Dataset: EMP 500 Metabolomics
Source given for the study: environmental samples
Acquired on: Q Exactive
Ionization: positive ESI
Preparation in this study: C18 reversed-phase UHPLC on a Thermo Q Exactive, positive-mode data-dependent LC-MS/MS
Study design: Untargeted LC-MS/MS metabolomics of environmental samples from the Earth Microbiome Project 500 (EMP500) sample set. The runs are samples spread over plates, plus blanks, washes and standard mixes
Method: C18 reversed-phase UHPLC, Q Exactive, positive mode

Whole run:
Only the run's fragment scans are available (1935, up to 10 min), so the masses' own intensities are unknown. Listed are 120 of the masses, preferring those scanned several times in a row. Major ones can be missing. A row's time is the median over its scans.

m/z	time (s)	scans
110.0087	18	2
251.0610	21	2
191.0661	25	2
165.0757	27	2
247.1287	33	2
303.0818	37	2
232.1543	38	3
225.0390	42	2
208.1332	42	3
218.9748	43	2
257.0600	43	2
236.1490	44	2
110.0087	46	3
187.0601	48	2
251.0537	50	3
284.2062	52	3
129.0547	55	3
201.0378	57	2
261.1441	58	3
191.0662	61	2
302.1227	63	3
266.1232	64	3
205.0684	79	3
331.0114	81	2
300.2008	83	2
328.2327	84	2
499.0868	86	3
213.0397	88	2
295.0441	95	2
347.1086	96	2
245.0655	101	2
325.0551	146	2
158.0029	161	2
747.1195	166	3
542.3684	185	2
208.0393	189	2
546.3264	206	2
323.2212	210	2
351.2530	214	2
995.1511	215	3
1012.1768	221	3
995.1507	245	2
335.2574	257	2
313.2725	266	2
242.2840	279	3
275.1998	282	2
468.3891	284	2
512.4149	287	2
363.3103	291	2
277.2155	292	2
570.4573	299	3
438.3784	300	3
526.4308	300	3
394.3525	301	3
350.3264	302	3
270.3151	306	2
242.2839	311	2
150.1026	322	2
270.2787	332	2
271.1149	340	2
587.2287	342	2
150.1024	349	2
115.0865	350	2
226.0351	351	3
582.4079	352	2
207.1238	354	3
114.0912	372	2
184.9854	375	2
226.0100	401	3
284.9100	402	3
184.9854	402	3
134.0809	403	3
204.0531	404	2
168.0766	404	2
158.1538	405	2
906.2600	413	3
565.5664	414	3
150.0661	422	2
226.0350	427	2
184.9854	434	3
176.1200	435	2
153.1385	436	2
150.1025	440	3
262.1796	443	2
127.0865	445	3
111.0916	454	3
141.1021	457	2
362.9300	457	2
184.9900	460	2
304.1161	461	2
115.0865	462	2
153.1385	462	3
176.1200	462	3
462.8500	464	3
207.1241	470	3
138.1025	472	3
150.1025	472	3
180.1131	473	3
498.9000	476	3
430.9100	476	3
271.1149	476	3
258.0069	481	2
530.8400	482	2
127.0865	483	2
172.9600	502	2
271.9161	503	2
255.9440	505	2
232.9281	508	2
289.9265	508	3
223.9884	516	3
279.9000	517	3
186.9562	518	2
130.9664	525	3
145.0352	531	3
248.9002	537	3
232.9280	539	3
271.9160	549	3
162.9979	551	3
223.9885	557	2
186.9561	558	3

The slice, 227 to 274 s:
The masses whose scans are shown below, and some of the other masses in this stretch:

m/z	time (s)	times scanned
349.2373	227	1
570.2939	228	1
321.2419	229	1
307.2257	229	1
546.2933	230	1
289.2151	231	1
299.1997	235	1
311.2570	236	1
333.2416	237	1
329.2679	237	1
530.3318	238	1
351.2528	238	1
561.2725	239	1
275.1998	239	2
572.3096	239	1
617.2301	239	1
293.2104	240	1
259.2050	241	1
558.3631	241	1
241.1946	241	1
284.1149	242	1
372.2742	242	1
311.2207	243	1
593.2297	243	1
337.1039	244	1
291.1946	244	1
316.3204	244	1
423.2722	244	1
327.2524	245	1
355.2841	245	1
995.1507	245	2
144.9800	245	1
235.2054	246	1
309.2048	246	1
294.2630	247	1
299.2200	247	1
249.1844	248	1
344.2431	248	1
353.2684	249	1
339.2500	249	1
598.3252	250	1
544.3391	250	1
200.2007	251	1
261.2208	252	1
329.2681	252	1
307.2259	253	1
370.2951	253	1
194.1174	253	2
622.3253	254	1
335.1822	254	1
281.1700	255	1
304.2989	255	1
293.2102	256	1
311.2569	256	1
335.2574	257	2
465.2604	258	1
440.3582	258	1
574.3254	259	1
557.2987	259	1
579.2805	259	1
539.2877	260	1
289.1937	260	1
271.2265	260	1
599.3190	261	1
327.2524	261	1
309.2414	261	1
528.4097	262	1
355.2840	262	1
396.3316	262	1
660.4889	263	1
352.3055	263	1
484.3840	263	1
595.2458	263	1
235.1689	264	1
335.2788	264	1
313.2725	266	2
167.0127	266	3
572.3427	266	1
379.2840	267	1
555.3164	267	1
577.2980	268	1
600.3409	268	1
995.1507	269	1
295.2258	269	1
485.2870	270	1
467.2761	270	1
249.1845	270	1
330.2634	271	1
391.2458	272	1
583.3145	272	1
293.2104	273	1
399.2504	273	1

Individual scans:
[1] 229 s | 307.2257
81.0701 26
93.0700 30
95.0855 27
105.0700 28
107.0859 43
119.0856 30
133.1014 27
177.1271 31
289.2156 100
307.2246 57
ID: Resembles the [M+H]+ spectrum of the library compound (CC1=C(CCC(C)CC(=O)O)C2(C)CCCC(C)(C)C2C(=O)C1, m/z 321.2424); the precursor differs by -CH2. Likely C19H30O3, observed as [M+H]+. The formula is firmer than the structure.
Peak formulas, by exact mass: 307.2246 = precursor; 289.2156 = C19H29O2+ loss of H2O; 177.1271 = C12H17O+; 133.1014 = C10H13+; 119.0856 = C9H11+; 107.0859 = C8H11+; 105.0700 = C8H9+; 95.0855 = C7H11+; 93.0700 = C7H9+; 81.0701 = C6H9+

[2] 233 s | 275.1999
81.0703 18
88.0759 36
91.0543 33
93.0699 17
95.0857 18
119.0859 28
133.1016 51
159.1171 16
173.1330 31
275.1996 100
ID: Composition C18H27O2+; not identified further.
Peak formulas, by exact mass: 275.1996 = precursor; 173.1330 = C13H17+; 159.1171 = C12H15+; 133.1016 = C10H13+; 119.0859 = C9H11+; 95.0857 = C7H11+; 93.0699 = C7H9+; 91.0543 = C7H7+; 81.0703 = C6H9+

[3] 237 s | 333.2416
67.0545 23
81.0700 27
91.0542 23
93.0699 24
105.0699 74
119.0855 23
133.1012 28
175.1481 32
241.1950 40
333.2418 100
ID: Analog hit: *OCC1CO1 with * = one 20:4 acyl chain | [M+H]+ | delta -28.0313 | -C2H4. So [M+H]+ of C21H32O3. Most simply C2H4 fewer (chain two carbons shorter), position undetermined. The formula is firmer than the structure.
Peak formulas, by exact mass: 333.2418 = precursor; 241.1950 = C18H25+ loss of C3H8O3; 175.1481 = C13H19+; 133.1012 = C10H13+; 119.0855 = C9H11+; 105.0699 = C8H9+; 93.0699 = C7H9+; 91.0542 = C7H7+; 81.0700 = C6H9+; 67.0545 = C5H7+

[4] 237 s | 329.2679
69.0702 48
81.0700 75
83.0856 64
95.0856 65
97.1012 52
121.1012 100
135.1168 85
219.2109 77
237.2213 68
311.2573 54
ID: Composition C19H37O4+; not identified further.
Peak formulas, by exact mass: 311.2573 = C19H35O3+ loss of H2O; 237.2213 = C16H29O+ loss of C3H8O3; 219.2109 = C16H27+; 135.1168 = C10H15+; 121.1012 = C9H13+; 97.1012 = C7H13+; 95.0856 = C7H11+; 83.0856 = C6H11+; 81.0700 = C6H9+; 69.0702 = C5H9+

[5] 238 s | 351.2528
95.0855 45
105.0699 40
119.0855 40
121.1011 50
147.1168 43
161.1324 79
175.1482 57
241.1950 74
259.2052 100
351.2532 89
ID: Composition C21H35O4+; not identified further.
Peak formulas, by exact mass: 351.2532 = precursor; 259.2052 = C18H27O+ loss of C3H8O3; 241.1950 = C18H25+; 175.1482 = C13H19+; 161.1324 = C12H17+; 147.1168 = C11H15+; 121.1011 = C9H13+; 119.0855 = C9H11+; 105.0699 = C8H9+; 95.0855 = C7H11+

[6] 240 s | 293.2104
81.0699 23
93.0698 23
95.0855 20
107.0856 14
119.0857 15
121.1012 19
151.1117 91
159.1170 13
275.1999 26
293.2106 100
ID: Composition C18H29O3+; not identified further.
Peak formulas, by exact mass: 293.2106 = precursor; 275.1999 = C18H27O2+ loss of H2O; 159.1170 = C12H15+; 151.1117 = C10H15O+; 121.1012 = C9H13+; 119.0857 = C9H11+; 107.0856 = C8H11+; 95.0855 = C7H11+; 93.0698 = C7H9+; 81.0699 = C6H9+

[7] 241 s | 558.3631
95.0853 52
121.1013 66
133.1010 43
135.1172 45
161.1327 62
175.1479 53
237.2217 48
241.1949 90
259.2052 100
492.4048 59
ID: Formula candidates: C29H52NO9+, score 0.65. Assuming C29H52NO9+: peaks explained: 259.2052 C18H27O+, 241.1949 C18H25+, 237.2217 C16H29O+, 175.1479 C13H19+, 161.1327 C12H17+, 135.1172 C10H15+, 133.1010 C10H13+, 121.1013 C9H13+, 95.0853 C7H11+. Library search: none.

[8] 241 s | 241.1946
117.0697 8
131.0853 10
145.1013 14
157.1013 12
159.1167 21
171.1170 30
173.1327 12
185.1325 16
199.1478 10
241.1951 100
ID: Composition C18H25+; not identified further.
Peak formulas, by exact mass: 241.1951 = precursor; 199.1478 = C15H19+ loss of C3H6; 185.1325 = C14H17+ loss of C4H8; 173.1327 = C13H17+ loss of C5H8; 171.1170 = C13H15+ loss of C5H10; 159.1167 = C12H15+ loss of C6H10; 157.1013 = C12H13+ loss of C6H12; 145.1013 = C11H13+ loss of C7H12; 131.0853 = C10H11+; 117.0697 = C9H9+

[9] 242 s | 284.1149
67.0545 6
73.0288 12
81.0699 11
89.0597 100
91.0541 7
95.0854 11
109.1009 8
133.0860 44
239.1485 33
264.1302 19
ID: By mass alone: 109.1009 C8H13+, 95.0854 C7H11+, 91.0541 C7H7+, 89.0597 C4H9O2+, 81.0699 C6H9+, 73.0288 C3H5O2+, 67.0545 C5H7+. Often a marker: 89.0597 (polyethylene glycol unit); isomers are possible. Formula: undetermined. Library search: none.

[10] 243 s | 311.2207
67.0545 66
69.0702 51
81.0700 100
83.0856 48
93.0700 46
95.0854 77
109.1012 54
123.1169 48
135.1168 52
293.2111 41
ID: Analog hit: FA 18:2;O | [M+H-H2O]+ | delta +31.9898 | +O2. Ion formula C18H31O4+. Reads as two more oxygens. Treat the relationship as a lead only.
Peak formulas, by exact mass: 293.2111 = C18H29O3+ loss of H2O; 135.1168 = C10H15+; 123.1169 = C9H15+; 109.1012 = C8H13+; 95.0854 = C7H11+; 93.0700 = C7H9+; 83.0856 = C6H11+; 81.0700 = C6H9+; 69.0702 = C5H9+; 67.0545 = C5H7+

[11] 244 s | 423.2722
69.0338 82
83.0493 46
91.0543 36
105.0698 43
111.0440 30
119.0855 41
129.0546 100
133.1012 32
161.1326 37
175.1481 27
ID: Composition C24H39O6+; not identified further.
Peak formulas, by exact mass: 175.1481 = C13H19+; 161.1326 = C12H17+; 133.1012 = C10H13+; 129.0546 = C6H9O3+; 119.0855 = C9H11+; 111.0440 = C6H7O2+; 105.0698 = C8H9+; 91.0543 = C7H7+; 83.0493 = C5H7O+; 69.0338 = C4H5O+

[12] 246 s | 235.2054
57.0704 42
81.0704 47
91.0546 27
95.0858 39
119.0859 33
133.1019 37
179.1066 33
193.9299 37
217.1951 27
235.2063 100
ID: Composition C16H27O+; not identified further.
Peak formulas, by exact mass: 235.2063 = precursor; 217.1951 = C16H25+ loss of H2O; 133.1019 = C10H13+; 119.0859 = C9H11+; 95.0858 = C7H11+; 91.0546 = C7H7+; 81.0704 = C6H9+; 57.0704 = C4H9+

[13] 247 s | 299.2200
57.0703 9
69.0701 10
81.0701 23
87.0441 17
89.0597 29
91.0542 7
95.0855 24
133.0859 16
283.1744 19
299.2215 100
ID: Best ion formula, uncertain: C17H31O4+. A better scan would help confirm this.
Peak formulas, by exact mass: 299.2215 = precursor; 95.0855 = C7H11+; 91.0542 = C7H7+; 87.0441 = C4H7O2+; 81.0701 = C6H9+; 69.0701 = C5H9+; 57.0703 = C4H9+

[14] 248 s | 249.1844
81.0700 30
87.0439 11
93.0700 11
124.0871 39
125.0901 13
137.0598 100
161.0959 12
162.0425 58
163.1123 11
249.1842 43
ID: C16H25O2+; most likely C16H24O2 as [M+H]+. No structure assigned.
Peak formulas, by exact mass: 249.1842 = precursor; 163.1123 = C11H15O+ loss of C5H10O; 161.0959 = C11H13O+ loss of C5H12O; 137.0598 = C8H9O2+; 93.0700 = C7H9+; 87.0439 = C4H7O2+; 81.0700 = C6H9+

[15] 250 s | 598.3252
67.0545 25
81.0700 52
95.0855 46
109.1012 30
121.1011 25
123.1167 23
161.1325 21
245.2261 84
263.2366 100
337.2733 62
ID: Tentatively the lipid SQMG 18:2 (C27H48O11S, [M+NH4]+).
Peak formulas, by exact mass: 337.2733 = C21H37O3+; 263.2366 = C18H31O+; 245.2261 = C18H29+; 161.1325 = C12H17+; 123.1167 = C9H15+; 121.1011 = C9H13+; 109.1012 = C8H13+; 95.0855 = C7H11+; 81.0700 = C6H9+; 67.0545 = C5H7+

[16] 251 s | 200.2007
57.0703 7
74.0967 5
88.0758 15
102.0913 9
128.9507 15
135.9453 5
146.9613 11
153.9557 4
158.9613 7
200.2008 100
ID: Composition C12H26NO+; not identified further.

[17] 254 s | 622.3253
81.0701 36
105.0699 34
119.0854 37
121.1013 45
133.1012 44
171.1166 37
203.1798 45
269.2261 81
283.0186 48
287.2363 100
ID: By mass alone: 171.1166 C13H15+, 133.1012 C10H13+, 121.1013 C9H13+, 119.0854 C9H11+, 105.0699 C8H9+, 81.0701 C6H9+. Formula: undetermined. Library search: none.

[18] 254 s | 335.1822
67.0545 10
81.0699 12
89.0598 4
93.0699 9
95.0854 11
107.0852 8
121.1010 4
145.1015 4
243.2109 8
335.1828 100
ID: C17H28NaO5+; most likely C17H28O5 as [M+Na]+. No structure assigned. Another ion of the same compound would help confirm this.
Peak formulas, by exact mass: 335.1828 = precursor; 145.1015 = C11H13+; 121.1010 = C9H13+; 107.0852 = C8H11+; 95.0854 = C7H11+; 93.0699 = C7H9+; 81.0699 = C6H9+; 67.0545 = C5H7+

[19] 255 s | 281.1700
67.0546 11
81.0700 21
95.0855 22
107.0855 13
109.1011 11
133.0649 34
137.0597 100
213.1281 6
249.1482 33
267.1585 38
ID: Best ion formula, uncertain: C14H26NaO4+. A better scan would help confirm this.
Peak formulas, by exact mass: 137.0597 = C8H9O2+; 133.0649 = C9H9O+; 109.1011 = C8H13+; 107.0855 = C8H11+; 95.0855 = C7H11+; 81.0700 = C6H9+; 67.0546 = C5H7+
Ranked candidates for C14H26O4 [M+Na]+: Tetradecanedioic acid, O=C(O)CCCCCCCCCCCCC(=O)O (11%); something else (89%)

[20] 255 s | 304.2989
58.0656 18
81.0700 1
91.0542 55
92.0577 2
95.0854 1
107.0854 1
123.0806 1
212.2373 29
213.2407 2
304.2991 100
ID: Likely Benzododecinium, CCCCCCCCCCCC[N+](C)(C)Cc1ccccc1 or a close isomer (C21H38N, [M]+). Class: Benzene and substituted derivatives.
Peak formulas, by exact mass: 304.2991 = precursor; 212.2373 = C14H30N+ loss of C7H8; 91.0542 = C7H7+; 58.0656 = C3H8N+

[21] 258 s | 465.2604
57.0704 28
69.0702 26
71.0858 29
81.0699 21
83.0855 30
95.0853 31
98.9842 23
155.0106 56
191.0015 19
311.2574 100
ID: Best ion formula, uncertain: C22H42O8P+.
Peak formulas, by exact mass: 311.2574 = C19H35O3+; 155.0106 = C3H8O5P+; 98.9842 = H4O4P+; 95.0853 = C7H11+; 83.0855 = C6H11+; 81.0699 = C6H9+; 71.0858 = C5H11+; 69.0702 = C5H9+; 57.0704 = C4H9+

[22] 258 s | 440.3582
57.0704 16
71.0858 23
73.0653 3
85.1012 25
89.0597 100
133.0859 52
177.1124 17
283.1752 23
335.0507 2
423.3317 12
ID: C22H50NO7+; most likely C22H46O7 as [M+NH4]+. No structure assigned.
Peak formulas, by exact mass: 423.3317 = C22H47O7+ loss of NH3; 283.1752 = C12H27O7+; 177.1124 = C8H17O4+; 133.0859 = C6H13O3+; 89.0597 = C4H9O2+; 85.1012 = C6H13+; 71.0858 = C5H11+; 57.0704 = C4H9+
Ranked candidates for C22H46O7 [M+NH4]+: CCCCCCCCCCOCCOCCOCCOCCOCCOCCO (45%); CC(C)CCCCCCCOCCOCCOCCOCCOCCOCCO (6%); something else (49%)

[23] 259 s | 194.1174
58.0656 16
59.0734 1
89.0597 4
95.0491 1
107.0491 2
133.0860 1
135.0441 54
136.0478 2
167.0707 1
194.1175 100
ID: C11H16NO2+; most likely C11H16NO2 as [M]+. No structure assigned.
Peak formulas, by exact mass: 194.1175 = precursor; 135.0441 = C8H7O2+ loss of C3H9N; 58.0656 = C3H8N+
Ranked candidates for C11H16NO2 [M]+: (4-carboxyphenyl)methyl-trimethylazanium, C[N+](C)(C)Cc1ccc(C(=O)O)cc1 (57%); (3-carboxyphenyl)methyl-trimethylazanium, C[N+](C)(C)Cc1cccc(C(=O)O)c1 (6%); something else (37%)

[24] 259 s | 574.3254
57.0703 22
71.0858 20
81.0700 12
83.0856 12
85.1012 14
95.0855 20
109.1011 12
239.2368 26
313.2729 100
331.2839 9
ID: Tentatively the lipid SQMG 16:0 (C25H48O11S, [M+NH4]+).
Peak formulas, by exact mass: 331.2839 = C19H39O4+; 313.2729 = C19H37O3+; 239.2368 = C16H31O+; 109.1011 = C8H13+; 95.0855 = C7H11+; 85.1012 = C6H13+; 83.0856 = C6H11+; 81.0700 = C6H9+; 71.0858 = C5H11+; 57.0703 = C4H9+

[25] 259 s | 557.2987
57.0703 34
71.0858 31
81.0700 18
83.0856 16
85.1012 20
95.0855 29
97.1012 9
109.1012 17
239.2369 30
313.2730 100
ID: Elutes with scan 24, and together they fit one molecule, C25H48O11S, as [M+NH4]+ there and [M+H]+ here. Probably SQMG 16:0, C25H48O11S, as [M+H]+.
Peak formulas, by exact mass: 313.2730 = C19H37O3+; 239.2369 = C16H31O+; 109.1012 = C8H13+; 97.1012 = C7H13+; 95.0855 = C7H11+; 85.1012 = C6H13+; 83.0856 = C6H11+; 81.0700 = C6H9+; 71.0858 = C5H11+; 57.0703 = C4H9+

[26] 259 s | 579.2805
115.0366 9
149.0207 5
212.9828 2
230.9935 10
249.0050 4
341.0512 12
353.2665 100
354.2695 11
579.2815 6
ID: Elutes with scan 25, and the two masses fit one molecule, C25H48O11S, as [M+H]+ there and [M+Na]+ here. Probably SQMG 16:0, C25H48O11S, as [M+Na]+.
Peak formulas, by exact mass: 579.2815 = precursor; 353.2665 = C19H38NaO4+; 341.0512 = C9H18NaO10S+; 115.0366 = C3H8NaO3+

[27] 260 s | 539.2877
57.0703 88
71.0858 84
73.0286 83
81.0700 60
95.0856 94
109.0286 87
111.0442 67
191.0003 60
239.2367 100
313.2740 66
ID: Appears at about the same time as scan 24, and the two masses fit one molecule, C25H48O11S, as [M+NH4]+ there and [M+H-H2O]+ here. So this ion is probably C25H47O10S+.
Peak formulas, by exact mass: 313.2740 = C19H37O3+; 239.2367 = C16H31O+; 191.0003 = C6H7O5S+; 111.0442 = C6H7O2+; 109.0286 = C6H5O2+; 95.0856 = C7H11+; 81.0700 = C6H9+; 73.0286 = C3H5O2+; 71.0858 = C5H11+; 57.0703 = C4H9+

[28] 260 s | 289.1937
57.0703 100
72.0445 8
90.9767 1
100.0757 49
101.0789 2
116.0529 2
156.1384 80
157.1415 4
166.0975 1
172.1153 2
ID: Formula candidates: C14H29N2O2S+, score 0.80. Top candidate: [M+H]+ of C14H28N2O2S. Assuming C14H29N2O2S+: assigned ions: 156.1384 C9H18NO+, 100.0757 C5H10NO+, 72.0445 C3H6NO+, 57.0703 C4H9+. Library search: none.

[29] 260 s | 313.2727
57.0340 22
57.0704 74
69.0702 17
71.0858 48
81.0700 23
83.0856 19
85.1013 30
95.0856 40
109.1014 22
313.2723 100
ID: Composition C19H37O3+; not identified further.
Peak formulas, by exact mass: 313.2723 = precursor; 109.1014 = C8H13+; 95.0856 = C7H11+; 85.1013 = C6H13+; 83.0856 = C6H11+; 81.0700 = C6H9+; 71.0858 = C5H11+; 69.0702 = C5H9+; 57.0704 = C4H9+; 57.0340 = C3H5O+

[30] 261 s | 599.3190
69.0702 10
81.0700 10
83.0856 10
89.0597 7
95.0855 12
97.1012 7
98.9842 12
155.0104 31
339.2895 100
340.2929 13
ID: [M+H]+ of LPI 18:1, C27H51O12P.
Peak formulas, by exact mass: 339.2895 = C21H39O3+; 155.0104 = C3H8O5P+; 98.9842 = H4O4P+; 97.1012 = C7H13+; 95.0855 = C7H11+; 89.0597 = C4H9O2+; 83.0856 = C6H11+; 81.0700 = C6H9+; 69.0702 = C5H9+

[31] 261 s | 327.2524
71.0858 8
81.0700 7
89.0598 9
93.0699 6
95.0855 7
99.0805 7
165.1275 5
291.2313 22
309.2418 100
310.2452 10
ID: C19H35O4+; most likely C19H34O4 as [M+H]+. No structure assigned. A better scan would help confirm this.
Peak formulas, by exact mass: 309.2418 = C19H33O3+ loss of H2O; 291.2313 = C19H31O2+ loss of 2 H2O; 165.1275 = C11H17O+; 99.0805 = C6H11O+; 95.0855 = C7H11+; 93.0699 = C7H9+; 81.0700 = C6H9+; 71.0858 = C5H11+

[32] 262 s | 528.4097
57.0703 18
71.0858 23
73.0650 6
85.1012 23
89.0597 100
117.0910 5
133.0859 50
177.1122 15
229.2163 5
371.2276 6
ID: Likely CCCCCCCCCCOCCOCCOCCOCCOCCOCCOCCOCCO or a close isomer (C26H54O9, [M+NH4]+).
Peak formulas, by exact mass: 371.2276 = C16H35O9+; 229.2163 = C14H29O2+; 177.1122 = C8H17O4+; 133.0859 = C6H13O3+; 117.0910 = C6H13O2+; 89.0597 = C4H9O2+; 85.1012 = C6H13+; 73.0650 = C4H9O+; 71.0858 = C5H11+; 57.0703 = C4H9+

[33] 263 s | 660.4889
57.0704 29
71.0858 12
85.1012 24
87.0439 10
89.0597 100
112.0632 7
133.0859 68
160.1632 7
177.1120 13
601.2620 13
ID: Tentatively CCCCCCCCCCOCCOCCOCCOCCOCCOCCOCCOCCOCCOCCOCCO or a related isomer (C32H66O12, [M+NH4]+). Class: Organooxygen compounds.
Peak formulas, by exact mass: 177.1120 = C8H17O4+; 133.0859 = C6H13O3+; 89.0597 = C4H9O2+; 87.0439 = C4H7O2+; 85.1012 = C6H13+; 71.0858 = C5H11+; 57.0704 = C4H9+

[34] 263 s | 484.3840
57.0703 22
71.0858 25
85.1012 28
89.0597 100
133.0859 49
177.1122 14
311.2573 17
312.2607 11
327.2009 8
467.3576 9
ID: Tentatively CCCCCCCCCCOCCOCCOCCOCCOCCOCCOCCO or a related isomer (C24H50O8, [M+NH4]+).
Peak formulas, by exact mass: 467.3576 = C24H51O8+ loss of NH3; 327.2009 = C14H31O8+; 177.1122 = C8H17O4+; 133.0859 = C6H13O3+; 89.0597 = C4H9O2+; 85.1012 = C6H13+; 71.0858 = C5H11+; 57.0703 = C4H9+

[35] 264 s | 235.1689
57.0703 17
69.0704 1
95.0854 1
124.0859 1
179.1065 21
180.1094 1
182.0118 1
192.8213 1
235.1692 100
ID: Likely 3,5-Ditert-butyl-4-hydroxybenzaldehyde, CC(C)(C)c1cc(C=O)cc(C(C)(C)C)c1O (C15H22O2, [M+H]+).
Peak formulas, by exact mass: 235.1692 = precursor; 179.1065 = C11H15O2+ from *c1cc(C=O)cc(C(C)(C)C)c1O; 57.0703 = C4H9+ from *C(C)(C)C
Ranked candidates for C15H22O2 [M+H]+: 3,5-Ditert-butyl-4-hydroxybenzaldehyde, CC(C)(C)c1cc(C=O)cc(C(C)(C)C)c1O (88%); 3,5-Di-tert-butylsalicylaldehyde, CC(C)(C)c1cc(C=O)c(O)c(C(C)(C)C)c1 (6%); something else (6%)

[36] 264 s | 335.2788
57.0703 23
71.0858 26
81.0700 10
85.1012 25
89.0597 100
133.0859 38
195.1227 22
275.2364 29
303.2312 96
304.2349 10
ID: C18H39O5+; most likely C18H38O5 as [M+H]+. No structure assigned.
Peak formulas, by exact mass: 195.1227 = C8H19O5+; 85.1012 = C6H13+; 81.0700 = C6H9+; 71.0858 = C5H11+; 57.0703 = C4H9+
Ranked candidates for C18H38O5 [M+H]+: 2-[2-[2-(2-decoxyethoxy)ethoxy]ethoxy]ethanol, CCCCCCCCCCOCCOCCOCCOCCO (18%); something else (82%)

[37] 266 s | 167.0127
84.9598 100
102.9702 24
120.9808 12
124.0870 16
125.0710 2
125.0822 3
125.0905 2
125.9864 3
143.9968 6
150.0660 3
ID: Likely calcium adduct ion: CaC5H7N2O2+.

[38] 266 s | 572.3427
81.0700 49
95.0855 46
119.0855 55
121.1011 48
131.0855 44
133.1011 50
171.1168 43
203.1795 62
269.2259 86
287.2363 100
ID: C29H50NO10+; most likely C29H46O10 as [M+NH4]+. No structure assigned.
Peak formulas, by exact mass: 287.2363 = C20H31O+; 269.2259 = C20H29+; 203.1795 = C15H23+; 171.1168 = C13H15+; 133.1011 = C10H13+; 131.0855 = C10H11+; 121.1011 = C9H13+; 119.0855 = C9H11+; 95.0855 = C7H11+; 81.0700 = C6H9+

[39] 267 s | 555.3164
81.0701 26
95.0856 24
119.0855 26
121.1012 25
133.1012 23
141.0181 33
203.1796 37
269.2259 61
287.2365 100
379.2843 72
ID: Comes out with scan 38, and together they fit one molecule, C29H46O10, as [M+NH4]+ there and [M+H]+ here. So this ion is probably C29H47O10+.
Peak formulas, by exact mass: 379.2843 = C23H39O4+; 287.2365 = C20H31O+; 269.2259 = C20H29+; 203.1796 = C15H23+; 141.0181 = C6H5O4+; 133.1012 = C10H13+; 121.1012 = C9H13+; 119.0855 = C9H11+; 95.0856 = C7H11+; 81.0701 = C6H9+

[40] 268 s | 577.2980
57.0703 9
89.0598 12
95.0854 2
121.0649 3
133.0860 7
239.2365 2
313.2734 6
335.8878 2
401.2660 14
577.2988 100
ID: Elutes with scan 38, and together they fit one molecule, C29H46O10, as [M+NH4]+ there and [M+Na]+ here. So this ion is probably C29H46NaO10+.
Peak formulas, by exact mass: 577.2988 = precursor; 401.2660 = C23H38NaO4+; 313.2734 = C19H37O3+; 239.2365 = C16H31O+; 133.0860 = C6H13O3+; 121.0649 = C8H9O+; 95.0854 = C7H11+; 89.0598 = C4H9O2+; 57.0703 = C4H9+

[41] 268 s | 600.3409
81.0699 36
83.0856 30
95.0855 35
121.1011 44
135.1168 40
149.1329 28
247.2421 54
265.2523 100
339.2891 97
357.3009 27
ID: Tentatively the lipid SQMG 18:1 (C27H50O11S, [M+NH4]+).
Peak formulas, by exact mass: 357.3009 = C21H41O4+; 339.2891 = C21H39O3+; 265.2523 = C18H33O+; 247.2421 = C18H31+; 149.1329 = C11H17+; 135.1168 = C10H15+; 121.1011 = C9H13+; 95.0855 = C7H11+; 83.0856 = C6H11+; 81.0699 = C6H9+

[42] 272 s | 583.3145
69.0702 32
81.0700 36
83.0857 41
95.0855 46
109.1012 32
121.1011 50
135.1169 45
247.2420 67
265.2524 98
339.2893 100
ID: Comes out with scan 41, and together they fit one molecule, C27H50O11S, as [M+NH4]+ there and [M+H]+ here. Tentatively the lipid SQMG 18:1 (C27H50O11S, [M+H]+).
Peak formulas, by exact mass: 339.2893 = C21H39O3+; 265.2524 = C18H33O+; 247.2420 = C18H31+; 135.1169 = C10H15+; 121.1011 = C9H13+; 109.1012 = C8H13+; 95.0855 = C7H11+; 83.0857 = C6H11+; 81.0700 = C6H9+; 69.0702 = C5H9+

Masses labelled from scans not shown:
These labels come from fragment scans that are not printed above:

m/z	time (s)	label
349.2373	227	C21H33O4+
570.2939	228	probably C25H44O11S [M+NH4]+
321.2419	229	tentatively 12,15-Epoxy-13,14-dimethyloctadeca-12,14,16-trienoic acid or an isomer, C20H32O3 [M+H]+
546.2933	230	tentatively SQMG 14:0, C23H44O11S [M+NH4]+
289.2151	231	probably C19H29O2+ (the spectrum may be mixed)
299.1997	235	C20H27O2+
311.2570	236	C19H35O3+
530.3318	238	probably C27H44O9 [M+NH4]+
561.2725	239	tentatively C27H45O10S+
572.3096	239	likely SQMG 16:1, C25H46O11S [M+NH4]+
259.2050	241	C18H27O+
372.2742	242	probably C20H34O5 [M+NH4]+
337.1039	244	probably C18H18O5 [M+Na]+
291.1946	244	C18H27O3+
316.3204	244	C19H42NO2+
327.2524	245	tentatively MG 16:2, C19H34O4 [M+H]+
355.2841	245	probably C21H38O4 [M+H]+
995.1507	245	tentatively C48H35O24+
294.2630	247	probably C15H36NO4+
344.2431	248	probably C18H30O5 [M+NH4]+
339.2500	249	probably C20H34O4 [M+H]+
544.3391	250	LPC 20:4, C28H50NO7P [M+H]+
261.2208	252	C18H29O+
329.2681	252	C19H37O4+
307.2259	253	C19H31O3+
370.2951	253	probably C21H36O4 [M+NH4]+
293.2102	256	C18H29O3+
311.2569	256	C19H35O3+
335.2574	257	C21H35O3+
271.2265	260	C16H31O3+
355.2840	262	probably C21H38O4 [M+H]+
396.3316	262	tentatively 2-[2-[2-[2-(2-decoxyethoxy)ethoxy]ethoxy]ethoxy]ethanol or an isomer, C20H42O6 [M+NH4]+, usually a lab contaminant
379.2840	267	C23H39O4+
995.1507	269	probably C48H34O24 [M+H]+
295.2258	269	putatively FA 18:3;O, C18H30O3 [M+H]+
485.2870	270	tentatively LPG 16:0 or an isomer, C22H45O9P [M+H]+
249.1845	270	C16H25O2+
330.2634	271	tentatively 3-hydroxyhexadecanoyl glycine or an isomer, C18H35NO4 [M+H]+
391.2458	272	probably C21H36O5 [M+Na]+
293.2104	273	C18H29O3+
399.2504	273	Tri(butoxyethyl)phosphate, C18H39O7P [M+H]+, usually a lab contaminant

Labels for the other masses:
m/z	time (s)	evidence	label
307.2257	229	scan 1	probably C19H30O3 [M+H]+
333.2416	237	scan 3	probably C21H32O3 [M+H]+
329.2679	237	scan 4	C19H37O4+
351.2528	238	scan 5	C21H35O4+
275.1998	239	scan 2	C18H27O2+
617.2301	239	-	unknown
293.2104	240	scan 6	C18H29O3+
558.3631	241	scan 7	unknown
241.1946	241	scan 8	C18H25+
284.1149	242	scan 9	unknown
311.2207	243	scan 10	C18H31O4+
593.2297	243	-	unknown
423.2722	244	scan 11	C24H39O6+
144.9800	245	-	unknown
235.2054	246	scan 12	C16H27O+
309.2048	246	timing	probably [M+H-H2O]+ of the molecule that gives 344.2431 (C18H30O5)
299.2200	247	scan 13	tentatively C17H31O4+
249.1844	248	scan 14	probably C16H24O2 [M+H]+
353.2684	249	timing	probably [M+H]+ of the molecule that gives 370.2951 (C21H36O4)
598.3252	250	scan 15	tentatively SQMG 18:2, C27H48O11S [M+NH4]+
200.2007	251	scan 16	probably C12H26NO+
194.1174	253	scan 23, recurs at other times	probably C11H16NO2 [M]+ (perhaps background, or a peak's tail)
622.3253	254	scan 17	unknown
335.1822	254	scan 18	probably C17H28O5 [M+Na]+
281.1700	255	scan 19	tentatively C14H26NaO4+
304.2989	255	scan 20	likely Benzododecinium or an isomer, C21H38N [M]+, usually a lab contaminant
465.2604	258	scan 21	tentatively C22H42O8P+
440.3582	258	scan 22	probably C22H46O7 [M+NH4]+, in a PEG-type series, so probably a contaminant
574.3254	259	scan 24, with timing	probably [M+NH4]+ of the molecule that gives 557.2987 (likely SQMG 16:0)
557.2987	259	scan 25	likely SQMG 16:0, C25H48O11S [M+H]+
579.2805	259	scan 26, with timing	probably [M+Na]+ of the molecule that gives 557.2987 (likely SQMG 16:0)
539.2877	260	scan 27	probably C25H47O10S+
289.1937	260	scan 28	unknown
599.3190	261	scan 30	LPI 18:1, C27H51O12P [M+H]+
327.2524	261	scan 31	probably C19H34O4 [M+H]+
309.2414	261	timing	probably [M+H-H2O]+ of the molecule that gives 327.2524 (C19H34O4)
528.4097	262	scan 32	likely CCCCCCCCCCOCCOCCOCCOCCOCCOCCOCCOCCO or an isomer, C26H54O9 [M+NH4]+, usually a lab contaminant
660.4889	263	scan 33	tentatively CCCCCCCCCCOCCOCCOCCOCCOCCOCCOCCOCCOCCOCCOCCO or an isomer, C32H66O12 [M+NH4]+, usually a lab contaminant
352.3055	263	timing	probably [M+NH4]+ of the molecule that gives 335.2788 (C18H38O5)
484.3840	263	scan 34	tentatively CCCCCCCCCCOCCOCCOCCOCCOCCOCCOCCO or an isomer, C24H50O8 [M+NH4]+, usually a lab contaminant
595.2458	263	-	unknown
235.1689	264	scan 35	likely 3,5-Ditert-butyl-4-hydroxybenzaldehyde, C15H22O2 [M+H]+, usually a lab contaminant
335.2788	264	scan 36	probably C18H38O5 [M+H]+
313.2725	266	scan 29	C19H37O3+
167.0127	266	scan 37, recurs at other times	probably a calcium adduct ion (perhaps background, or a peak's tail)
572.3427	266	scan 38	probably C29H46O10 [M+NH4]+
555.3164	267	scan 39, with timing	probably [M+H]+ of the molecule that gives 572.3427 (C29H46O10)
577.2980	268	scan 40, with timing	probably [M+Na]+ of the molecule that gives 572.3427 (C29H46O10)
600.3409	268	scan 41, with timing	probably [M+NH4]+ of the molecule that gives 583.3145 (tentatively SQMG 18:1)
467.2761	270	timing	probably [M+H-H2O]+ of the molecule that gives 485.2870 (tentatively LPG 16:0 or an isomer)
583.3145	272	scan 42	tentatively SQMG 18:1, C27H50O11S [M+H]+

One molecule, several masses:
- At 248 s, 2 masses probably come from one molecule, C18H30O5: 344.2431 [M+NH4]+ and 309.2048 [M+H-H2O]+.
- At 253 s, 2 masses probably come from one molecule, C21H36O4: 370.2951 [M+NH4]+ and 353.2684 [M+H]+.
- At 259 s, 3 masses probably come from one molecule, likely SQMG 16:0 (C25H48O11S): 557.2987 [M+H]+, 579.2805 [M+Na]+ and 574.3254 [M+NH4]+.
- At 261 s, 2 masses probably come from one molecule, C19H34O4: 327.2524 [M+H]+ and 309.2414 [M+H-H2O]+.
- At 264 s, 2 masses probably come from one molecule, C18H38O5: 335.2788 [M+H]+ and 352.3055 [M+NH4]+.
- At 266 s, 3 masses probably come from one molecule, C29H46O10: 572.3427 [M+NH4]+, 555.3164 [M+H]+ and 577.2980 [M+Na]+.
- At 270 s, 2 masses probably come from one molecule, tentatively LPG 16:0 or an isomer (C22H45O9P): 485.2870 [M+H]+ and 467.2761 [M+H-H2O]+.
- At 272 s, 2 masses probably come from one molecule, tentatively SQMG 18:1 (C27H50O11S): 583.3145 [M+H]+ and 600.3409 [M+NH4]+.